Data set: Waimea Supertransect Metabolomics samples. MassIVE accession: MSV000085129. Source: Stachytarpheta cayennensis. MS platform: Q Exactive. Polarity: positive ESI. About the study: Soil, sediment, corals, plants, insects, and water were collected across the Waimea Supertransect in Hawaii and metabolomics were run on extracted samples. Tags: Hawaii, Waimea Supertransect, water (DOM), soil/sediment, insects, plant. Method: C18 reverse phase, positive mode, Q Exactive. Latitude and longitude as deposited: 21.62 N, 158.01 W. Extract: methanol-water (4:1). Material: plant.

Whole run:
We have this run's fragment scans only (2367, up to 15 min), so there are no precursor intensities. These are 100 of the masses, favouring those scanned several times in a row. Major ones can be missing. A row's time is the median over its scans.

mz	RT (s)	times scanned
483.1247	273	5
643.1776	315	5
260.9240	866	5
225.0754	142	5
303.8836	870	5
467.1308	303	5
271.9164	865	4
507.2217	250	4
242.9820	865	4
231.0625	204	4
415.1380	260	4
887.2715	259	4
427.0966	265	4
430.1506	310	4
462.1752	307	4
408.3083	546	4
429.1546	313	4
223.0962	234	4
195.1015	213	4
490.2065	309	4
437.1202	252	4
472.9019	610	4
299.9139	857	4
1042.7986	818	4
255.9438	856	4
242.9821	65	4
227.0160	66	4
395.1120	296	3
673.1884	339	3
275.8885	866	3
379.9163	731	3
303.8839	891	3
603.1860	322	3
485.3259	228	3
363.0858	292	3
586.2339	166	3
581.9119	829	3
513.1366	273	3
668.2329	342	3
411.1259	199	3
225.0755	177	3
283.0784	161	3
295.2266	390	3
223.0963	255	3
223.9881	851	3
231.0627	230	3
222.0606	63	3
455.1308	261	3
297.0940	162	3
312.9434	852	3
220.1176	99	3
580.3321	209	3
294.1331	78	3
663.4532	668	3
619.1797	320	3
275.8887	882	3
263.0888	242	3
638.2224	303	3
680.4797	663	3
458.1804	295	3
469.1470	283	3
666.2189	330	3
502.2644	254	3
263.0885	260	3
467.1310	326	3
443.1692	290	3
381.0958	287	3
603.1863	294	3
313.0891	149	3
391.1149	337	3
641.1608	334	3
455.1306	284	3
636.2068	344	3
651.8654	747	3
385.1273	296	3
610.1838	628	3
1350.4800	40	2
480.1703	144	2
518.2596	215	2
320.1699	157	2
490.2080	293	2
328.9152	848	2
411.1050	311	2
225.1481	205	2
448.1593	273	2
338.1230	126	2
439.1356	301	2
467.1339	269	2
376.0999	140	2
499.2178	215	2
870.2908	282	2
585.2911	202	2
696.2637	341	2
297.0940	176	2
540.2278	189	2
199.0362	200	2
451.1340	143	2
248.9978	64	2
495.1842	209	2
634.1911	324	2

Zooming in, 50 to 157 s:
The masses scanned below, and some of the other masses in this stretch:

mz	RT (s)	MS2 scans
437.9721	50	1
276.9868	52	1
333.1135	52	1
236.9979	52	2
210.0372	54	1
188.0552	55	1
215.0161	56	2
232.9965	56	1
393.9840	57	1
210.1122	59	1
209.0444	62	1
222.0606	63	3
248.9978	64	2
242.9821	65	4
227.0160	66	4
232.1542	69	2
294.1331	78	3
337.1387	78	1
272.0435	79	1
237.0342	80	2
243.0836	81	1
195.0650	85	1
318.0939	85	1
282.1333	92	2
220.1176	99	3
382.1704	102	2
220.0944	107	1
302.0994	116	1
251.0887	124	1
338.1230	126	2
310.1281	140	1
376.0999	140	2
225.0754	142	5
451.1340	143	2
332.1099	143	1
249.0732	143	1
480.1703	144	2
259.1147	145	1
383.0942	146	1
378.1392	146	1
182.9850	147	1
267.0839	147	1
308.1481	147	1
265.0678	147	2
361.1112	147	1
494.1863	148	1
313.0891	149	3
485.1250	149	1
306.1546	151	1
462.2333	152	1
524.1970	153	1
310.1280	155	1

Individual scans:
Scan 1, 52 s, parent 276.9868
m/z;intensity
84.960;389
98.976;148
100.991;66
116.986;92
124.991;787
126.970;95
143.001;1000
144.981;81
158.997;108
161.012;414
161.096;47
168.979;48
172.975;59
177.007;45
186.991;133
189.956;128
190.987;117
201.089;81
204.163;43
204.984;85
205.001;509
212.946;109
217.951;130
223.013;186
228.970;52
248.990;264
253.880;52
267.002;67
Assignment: Likely calcium adduct ion: CaC8H8NO6Na+. Confidence 0.80.

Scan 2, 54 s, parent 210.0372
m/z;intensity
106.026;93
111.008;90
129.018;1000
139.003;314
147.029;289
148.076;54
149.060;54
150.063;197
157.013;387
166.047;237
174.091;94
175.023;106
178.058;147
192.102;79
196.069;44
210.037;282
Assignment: Ion formula C7H9NNaO5+; adduct and structure open. Confidence 0.97. Likely class: Carboxylic acids and derivatives. This ion alone may not settle the call.
Peak assignments:
- 210.037 precursor
- 166.047 C6H9NNaO3+ loss of CO2
- 157.013 C6H5O5+ loss of CH4NNa
- 147.029 C5H7O5+ loss of C2H2NNa
- 129.018 C5H5O4+ loss of C2H4NNaO
- 111.008 C5H3O3+ loss of C2H6NNaO2
- 106.026 C4H5NNaO+

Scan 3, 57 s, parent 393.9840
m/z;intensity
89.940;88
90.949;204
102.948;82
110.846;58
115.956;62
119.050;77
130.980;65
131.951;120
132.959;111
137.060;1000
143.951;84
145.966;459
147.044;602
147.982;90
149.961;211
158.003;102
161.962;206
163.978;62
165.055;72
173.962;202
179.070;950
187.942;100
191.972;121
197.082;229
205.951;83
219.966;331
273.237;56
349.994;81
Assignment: Reads as inorganic or metal-containing ion. Confidence 0.80.

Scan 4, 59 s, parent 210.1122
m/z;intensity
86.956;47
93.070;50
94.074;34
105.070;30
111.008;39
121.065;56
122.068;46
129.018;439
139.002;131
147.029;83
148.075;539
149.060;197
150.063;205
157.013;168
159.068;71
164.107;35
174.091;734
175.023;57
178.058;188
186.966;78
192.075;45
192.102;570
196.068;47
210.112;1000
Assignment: Ion C11H16NO3+, likely [M+H]+ of C11H15NO3; structure open. Confidence 0.78.
Peak assignments:
- 210.112 precursor
- 192.102 C11H14NO2+ loss of H2O
- 174.091 C11H12NO+ loss of 2 H2O
- 164.107 C10H14NO+ loss of CH2O2
- 149.060 C9H9O2+ loss of C2H7NO
- 148.075 C9H10NO+ loss of C2H6O2
- 121.065 C8H9O+ loss of C3H7NO2
- 111.008 C5H3O3+ loss of C6H13N
- 105.070 C8H9+
- 93.070 C7H9+

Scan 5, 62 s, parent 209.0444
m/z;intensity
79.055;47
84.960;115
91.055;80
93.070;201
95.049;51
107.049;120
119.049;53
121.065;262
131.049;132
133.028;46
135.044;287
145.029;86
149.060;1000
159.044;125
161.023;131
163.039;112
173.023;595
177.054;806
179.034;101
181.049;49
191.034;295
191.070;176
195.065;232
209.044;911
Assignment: Ion formula C10H9O5+; adduct and structure open. Confidence 0.99.
Peak assignments:
- 209.044 precursor
- 191.034 C10H7O4+ loss of H2O
- 181.049 C9H9O4+ loss of CO
- 179.034 C9H7O4+ loss of CH2O
- 163.039 C9H7O3+ loss of CH2O2
- 161.023 C9H5O3+ loss of CH4O2
- 145.029 C9H5O2+ loss of CH2O2 + H2O
- 135.044 C8H7O2+ loss of C2H2O3
- 133.028 C8H5O2+ loss of C2H4O3
- 131.049 C9H7O+ loss of CH2O4
- 121.065 C8H9O+ loss of C2O4
- 119.049 C8H7O+ loss of C2H2O4
- 107.049 C7H7O+
- 95.049 C6H7O+
- 93.070 C7H9+
- 91.055 C7H7+
- 79.055 C6H7+

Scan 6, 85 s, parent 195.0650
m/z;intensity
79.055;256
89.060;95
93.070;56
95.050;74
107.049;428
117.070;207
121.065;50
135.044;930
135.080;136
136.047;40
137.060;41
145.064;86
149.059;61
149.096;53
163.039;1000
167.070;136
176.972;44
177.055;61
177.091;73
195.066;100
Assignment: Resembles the [M+H-H2O]+ spectrum of Sinapyl alcohol (COc1cc(C=CCO)cc(OC)c1O, m/z 193.0859); the precursor differs by +O -CH2. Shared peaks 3, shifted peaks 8. Ion formula C10H11O4+. The link is tentative.
Peak assignments:
- 195.066 precursor
- 167.070 C9H11O3+ loss of CO
- 163.039 C9H7O3+ loss of CH4O
- 149.059 C9H9O2+ loss of CH2O2
- 137.060 C8H9O2+ loss of C2H2O2
- 135.044 C8H7O2+ loss of C2H4O2
- 121.065 C8H9O+ loss of C2H2O3
- 107.049 C7H7O+ loss of C3H4O3
- 95.050 C6H7O+
- 93.070 C7H9+
- 79.055 C6H7+

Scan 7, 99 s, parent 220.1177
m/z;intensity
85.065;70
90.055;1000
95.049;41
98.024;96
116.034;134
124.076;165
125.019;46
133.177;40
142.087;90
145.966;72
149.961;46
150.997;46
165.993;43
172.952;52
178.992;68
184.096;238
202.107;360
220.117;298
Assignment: [M+H]+ of C9H17NO5, probably pantothenic acid, CC(C)(CO)C(O)C(=O)NCCC(=O)O. Confidence 0.82.
Candidates for C9H17NO5 [M+H]+, with the chance of each:
- pantothenic acid, CC(C)(CO)C(O)C(=O)NCCC(=O)O (82%)
- none of these (18%)
Peak assignments:
- 220.117 precursor
- 202.107 C9H16NO4+ loss of H2O
- 184.096 C9H14NO3+ loss of 2 H2O
- 142.087 C7H12NO2+ loss of C2H6O3
- 124.076 C7H10NO+
- 116.034 C4H6NO3+
- 98.024 C4H4NO2+
- 95.049 C6H7O+
- 90.055 C3H8NO2+
- 85.065 C5H9O+

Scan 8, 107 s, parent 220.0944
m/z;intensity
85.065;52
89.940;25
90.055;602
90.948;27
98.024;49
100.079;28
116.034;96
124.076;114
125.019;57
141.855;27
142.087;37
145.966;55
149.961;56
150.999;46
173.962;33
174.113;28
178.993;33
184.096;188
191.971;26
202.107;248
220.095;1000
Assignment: Ion formula C10H15NNaO3+; adduct and structure open. This ion alone may not settle the call. Confidence 0.96.
Peak assignments:
- 220.095 precursor
- 184.096 C9H14NO3+ loss of CHNa
- 142.087 C7H12NO2+ loss of C3H3NaO
- 124.076 C7H10NO+ loss of C3H5NaO2
- 116.034 C4H6NO3+
- 98.024 C4H4NO2+
- 90.055 C3H8NO2+
- 85.065 C5H9O+

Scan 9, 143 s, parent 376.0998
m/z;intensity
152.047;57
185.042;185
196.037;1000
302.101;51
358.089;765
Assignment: Tentative composition C16H19NNaO8+. Confidence 0.60.
Candidates for C16H19NO8 [M+Na]+, with the chance of each:
- O=C(O)C(O)c1cn(C2OC(CO)C(O)C(O)C2O)c2ccccc12 (in silico) (16%)
- none of these (84%)
Peak assignments:
- 358.089 C16H17NNaO7+ loss of H2O
- 302.101 C14H17NNaO5+ loss of C2H2O3
- 196.037 C10H7NNaO2+
- 185.042 C6H10NaO5+
- 152.047 C9H7NNa+

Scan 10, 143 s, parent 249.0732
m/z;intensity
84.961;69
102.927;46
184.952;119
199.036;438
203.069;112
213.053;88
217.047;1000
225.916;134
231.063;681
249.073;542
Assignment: Ion C11H14NaO5+, likely [M+Na]+ of C11H14O5; structure open. Confidence 0.98.
Candidates for C11H14O5 [M+Na]+, with the chance of each:
- Genipin, COC(=O)C1=COC(O)C2C(CO)=CCC12 (37%)
- none of these (63%)
Peak assignments:
- 249.073 precursor
- 231.063 C11H12NaO4+ loss of H2O
- 217.047 C10H10NaO4+ loss of CH4O
- 203.069 C10H12NaO3+ loss of CH2O2

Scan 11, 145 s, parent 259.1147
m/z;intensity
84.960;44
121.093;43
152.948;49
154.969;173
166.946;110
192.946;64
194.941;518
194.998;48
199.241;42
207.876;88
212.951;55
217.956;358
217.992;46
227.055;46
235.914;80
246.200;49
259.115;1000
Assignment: Reads as inorganic or metal-containing ion. Confidence 0.80.

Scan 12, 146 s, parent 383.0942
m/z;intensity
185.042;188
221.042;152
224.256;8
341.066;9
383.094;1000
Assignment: Ion C15H20NaO10+, likely [M+Na]+ of C15H20O10; structure open. Confidence 0.73.
Candidates for C15H20O10 [M+Na]+, with the chance of each:
- Benzoic acid + 1O, 2MeO, O-Hex, COc1cc(C(=O)OC2OC(CO)C(O)C(O)C2O)cc(OC)c1O (13%)
- Glucosyringic acid, COc1cc(C(=O)O)cc(OC)c1OC1OC(CO)C(O)C(O)C1O (8%)
- COc1cc(C(=O)OC2OC(CO)C(O)C(O)C2O)cc(O)c1OC (8%)
- none of these (71%)
Peak assignments:
- 383.094 precursor
- 221.042 C9H10NaO5+
- 185.042 C6H10NaO5+

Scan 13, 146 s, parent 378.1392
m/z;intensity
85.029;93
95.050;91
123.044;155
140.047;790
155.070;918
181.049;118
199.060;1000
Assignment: Elutes with scan 12, and together they fit one molecule, C15H20O10, as [M+Na]+ there and [M+NH4]+ here. Glucosyringic acid, COc1cc(C(=O)O)cc(OC)c1OC1OC(CO)C(O)C(O)C1O or a close isomer (C15H20O10, [M+NH4]+). Confidence 0.94.
Candidates for C15H20O10 [M+NH4]+, with the chance of each:
- Glucosyringic acid, COc1cc(C(=O)O)cc(OC)c1OC1OC(CO)C(O)C(O)C1O (40%)
- Benzoic acid + 1O, 2MeO, O-Hex, COc1cc(C(=O)OC2OC(CO)C(O)C(O)C2O)cc(OC)c1O (12%)
- none of these (48%)
Peak assignments:
- 199.060 C9H11O5+
- 181.049 C9H9O4+
- 155.070 C8H11O3+
- 140.047 C7H8O3+•
- 123.044 C7H7O2+
- 95.050 C6H7O+
- 85.029 C4H5O2+

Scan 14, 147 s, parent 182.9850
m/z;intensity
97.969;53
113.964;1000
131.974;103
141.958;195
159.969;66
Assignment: Reads as inorganic or metal-containing ion. Confidence 0.80.

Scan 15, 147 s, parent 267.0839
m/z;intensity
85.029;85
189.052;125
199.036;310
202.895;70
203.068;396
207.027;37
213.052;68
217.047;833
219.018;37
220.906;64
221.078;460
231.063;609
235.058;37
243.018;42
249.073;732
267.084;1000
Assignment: Tentative composition C11H16NaO6+. This ion alone may not settle the call. Confidence 0.90.
Peak assignments:
- 267.084 precursor
- 249.073 C11H14NaO5+ loss of H2O
- 235.058 C10H12NaO5+ loss of CH4O
- 221.078 C10H14NaO4+ loss of CH2O2
- 207.027 C8H8NaO5+ loss of C3H8O
- 203.068 C10H12NaO3+ loss of CH2O2 + H2O
- 189.052 C9H10NaO3+ loss of C2H6O3
- 85.029 C4H5O2+

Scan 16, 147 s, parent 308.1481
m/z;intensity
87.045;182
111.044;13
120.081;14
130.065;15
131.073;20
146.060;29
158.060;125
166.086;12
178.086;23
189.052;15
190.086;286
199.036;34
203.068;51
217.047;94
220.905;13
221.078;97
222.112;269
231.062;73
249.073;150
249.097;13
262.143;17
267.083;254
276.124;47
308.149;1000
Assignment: Tentative composition C16H22NO5+. This scan alone may not settle the call. Confidence 0.89.
Peak assignments:
- 308.149 precursor
- 276.124 C15H18NO4+ loss of CH4O
- 262.143 C15H20NO3+ loss of CH2O2
- 222.112 C12H16NO3+ loss of C4H6O2
- 190.086 C11H12NO2+
- 178.086 C10H12NO2+
- 166.086 C9H12NO2+
- 158.060 C10H8NO+
- 146.060 C9H8NO+
- 130.065 C9H8N+
- 120.081 C8H10N+
- 111.044 C6H7O2+
- 87.045 C4H7O2+

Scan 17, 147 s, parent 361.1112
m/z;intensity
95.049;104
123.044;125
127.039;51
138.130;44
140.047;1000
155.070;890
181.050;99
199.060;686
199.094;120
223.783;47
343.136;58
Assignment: Elutes with scan 13, and the two masses fit one molecule, C15H20O10, as [M+NH4]+ there and [M+H]+ here. So this ion is probably C15H21O10+.
Candidates for C15H20O10 [M+H]+, with the chance of each:
- Benzoic acid + 1O, 2MeO, O-Hex, COc1cc(C(=O)OC2OC(CO)C(O)C(O)C2O)cc(OC)c1O (29%)
- Glucosyringic acid, COc1cc(C(=O)O)cc(OC)c1OC1OC(CO)C(O)C(O)C1O (13%)
- none of these (58%)
Peak assignments:
- 199.060 C9H11O5+
- 181.050 C9H9O4+
- 155.070 C8H11O3+
- 140.047 C7H8O3+•
- 127.039 C6H7O3+
- 123.044 C7H7O2+
- 95.049 C6H7O+

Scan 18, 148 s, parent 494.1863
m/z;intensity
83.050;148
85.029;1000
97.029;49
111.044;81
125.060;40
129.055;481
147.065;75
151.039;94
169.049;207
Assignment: [M+NH4]+ of C20H28O13; a weak lead is COc1cc(C(=O)O)ccc1OC1OC(CO)C(O)C(O)C1OC1OC(C)C(O)C(O)C1O or something close to it. Confidence 0.53. Likely class: Tannins.
Peak assignments:
- 169.049 C8H9O4+
- 151.039 C8H7O3+
- 147.065 C6H11O4+
- 129.055 C6H9O3+
- 125.060 C7H9O2+
- 111.044 C6H7O2+
- 97.029 C5H5O2+
- 85.029 C4H5O2+
- 83.050 C5H7O+

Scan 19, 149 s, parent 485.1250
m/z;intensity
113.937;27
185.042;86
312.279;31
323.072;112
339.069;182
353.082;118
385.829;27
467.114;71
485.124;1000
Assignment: Neutral losses: C6H10O4 to 339.069, C6H10O5 to 323.072. No confident formula. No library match.

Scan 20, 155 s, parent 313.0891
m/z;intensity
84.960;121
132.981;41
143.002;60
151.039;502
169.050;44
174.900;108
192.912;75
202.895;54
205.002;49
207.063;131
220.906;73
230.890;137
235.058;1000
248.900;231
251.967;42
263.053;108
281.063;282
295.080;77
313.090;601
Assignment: Tentative composition C12H18NaO8+. This ion alone may not settle the call. Confidence 0.68.
Peak assignments:
- 313.090 precursor
- 295.080 C12H16NaO7+ loss of H2O
- 281.063 C11H14NaO7+ loss of CH4O
- 235.058 C10H12NaO5+ loss of C2H6O3
- 207.063 C9H12NaO4+
- 169.050 C8H9O4+
- 151.039 C8H7O3+

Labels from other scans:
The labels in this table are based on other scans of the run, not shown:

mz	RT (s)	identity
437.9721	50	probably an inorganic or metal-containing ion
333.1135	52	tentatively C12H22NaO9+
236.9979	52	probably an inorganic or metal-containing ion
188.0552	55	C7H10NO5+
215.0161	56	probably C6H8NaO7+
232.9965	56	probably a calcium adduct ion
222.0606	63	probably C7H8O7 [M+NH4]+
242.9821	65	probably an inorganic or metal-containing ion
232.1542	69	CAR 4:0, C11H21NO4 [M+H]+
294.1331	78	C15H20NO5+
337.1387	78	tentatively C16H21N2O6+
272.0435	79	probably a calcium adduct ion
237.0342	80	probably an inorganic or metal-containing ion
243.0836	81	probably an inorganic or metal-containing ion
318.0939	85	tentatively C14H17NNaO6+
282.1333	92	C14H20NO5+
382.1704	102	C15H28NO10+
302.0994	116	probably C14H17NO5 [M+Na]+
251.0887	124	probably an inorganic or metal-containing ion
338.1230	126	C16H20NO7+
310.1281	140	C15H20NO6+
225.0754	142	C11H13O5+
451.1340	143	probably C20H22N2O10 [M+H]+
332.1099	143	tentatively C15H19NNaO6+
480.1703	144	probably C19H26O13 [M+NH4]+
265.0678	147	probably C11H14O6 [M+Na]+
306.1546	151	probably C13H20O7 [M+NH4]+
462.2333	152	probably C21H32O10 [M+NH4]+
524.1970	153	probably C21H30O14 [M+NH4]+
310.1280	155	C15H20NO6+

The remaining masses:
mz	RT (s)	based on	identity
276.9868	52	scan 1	probably a calcium adduct ion
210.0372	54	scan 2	probably C7H9NNaO5+
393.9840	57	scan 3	probably an inorganic or metal-containing ion
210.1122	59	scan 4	probably C11H15NO3 [M+H]+
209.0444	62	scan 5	C10H9O5+
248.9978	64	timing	probably [M+2Na-H]+ of the molecule that gives 222.0606 (C7H8O7)
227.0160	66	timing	probably [M+Na]+ of the molecule that gives 222.0606 (C7H8O7)
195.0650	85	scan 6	C10H11O4+
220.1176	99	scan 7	likely pantothenic acid, C9H17NO5 [M+H]+
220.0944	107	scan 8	probably C10H15NNaO3+
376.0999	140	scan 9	tentatively C16H19NNaO8+
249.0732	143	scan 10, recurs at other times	probably C11H14O5 [M+Na]+ (perhaps background, or a peak's tail)
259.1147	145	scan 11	probably an inorganic or metal-containing ion
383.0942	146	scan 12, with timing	probably [M+Na]+ of the molecule that gives 378.1392 (Glucosyringic acid or an isomer)
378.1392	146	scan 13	Glucosyringic acid or an isomer, C15H20O10 [M+NH4]+
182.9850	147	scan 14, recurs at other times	probably an inorganic or metal-containing ion (perhaps background, or a peak's tail)
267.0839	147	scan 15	tentatively C11H16NaO6+
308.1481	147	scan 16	tentatively C16H22NO5+
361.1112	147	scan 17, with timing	probably [M+H]+ of the molecule that gives 378.1392 (Glucosyringic acid or an isomer)
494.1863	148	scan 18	tentatively COc1cc(C(=O)O)ccc1OC1OC(CO)C(O)C(O)C1OC1OC(C)C(O)C(O)C1O or an isomer, C20H28O13 [M+NH4]+
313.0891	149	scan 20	tentatively C12H18NaO8+
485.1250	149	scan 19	no label

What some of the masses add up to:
- At 63 s, 3 masses probably come from one molecule, C7H8O7: 222.0606 [M+NH4]+, 227.0160 [M+Na]+ and 248.9978 [M+2Na-H]+.
- At 146 s, 3 masses probably come from one molecule, Glucosyringic acid or an isomer (C15H20O10): 378.1392 [M+NH4]+, 361.1112 [M+H]+ and 383.0942 [M+Na]+.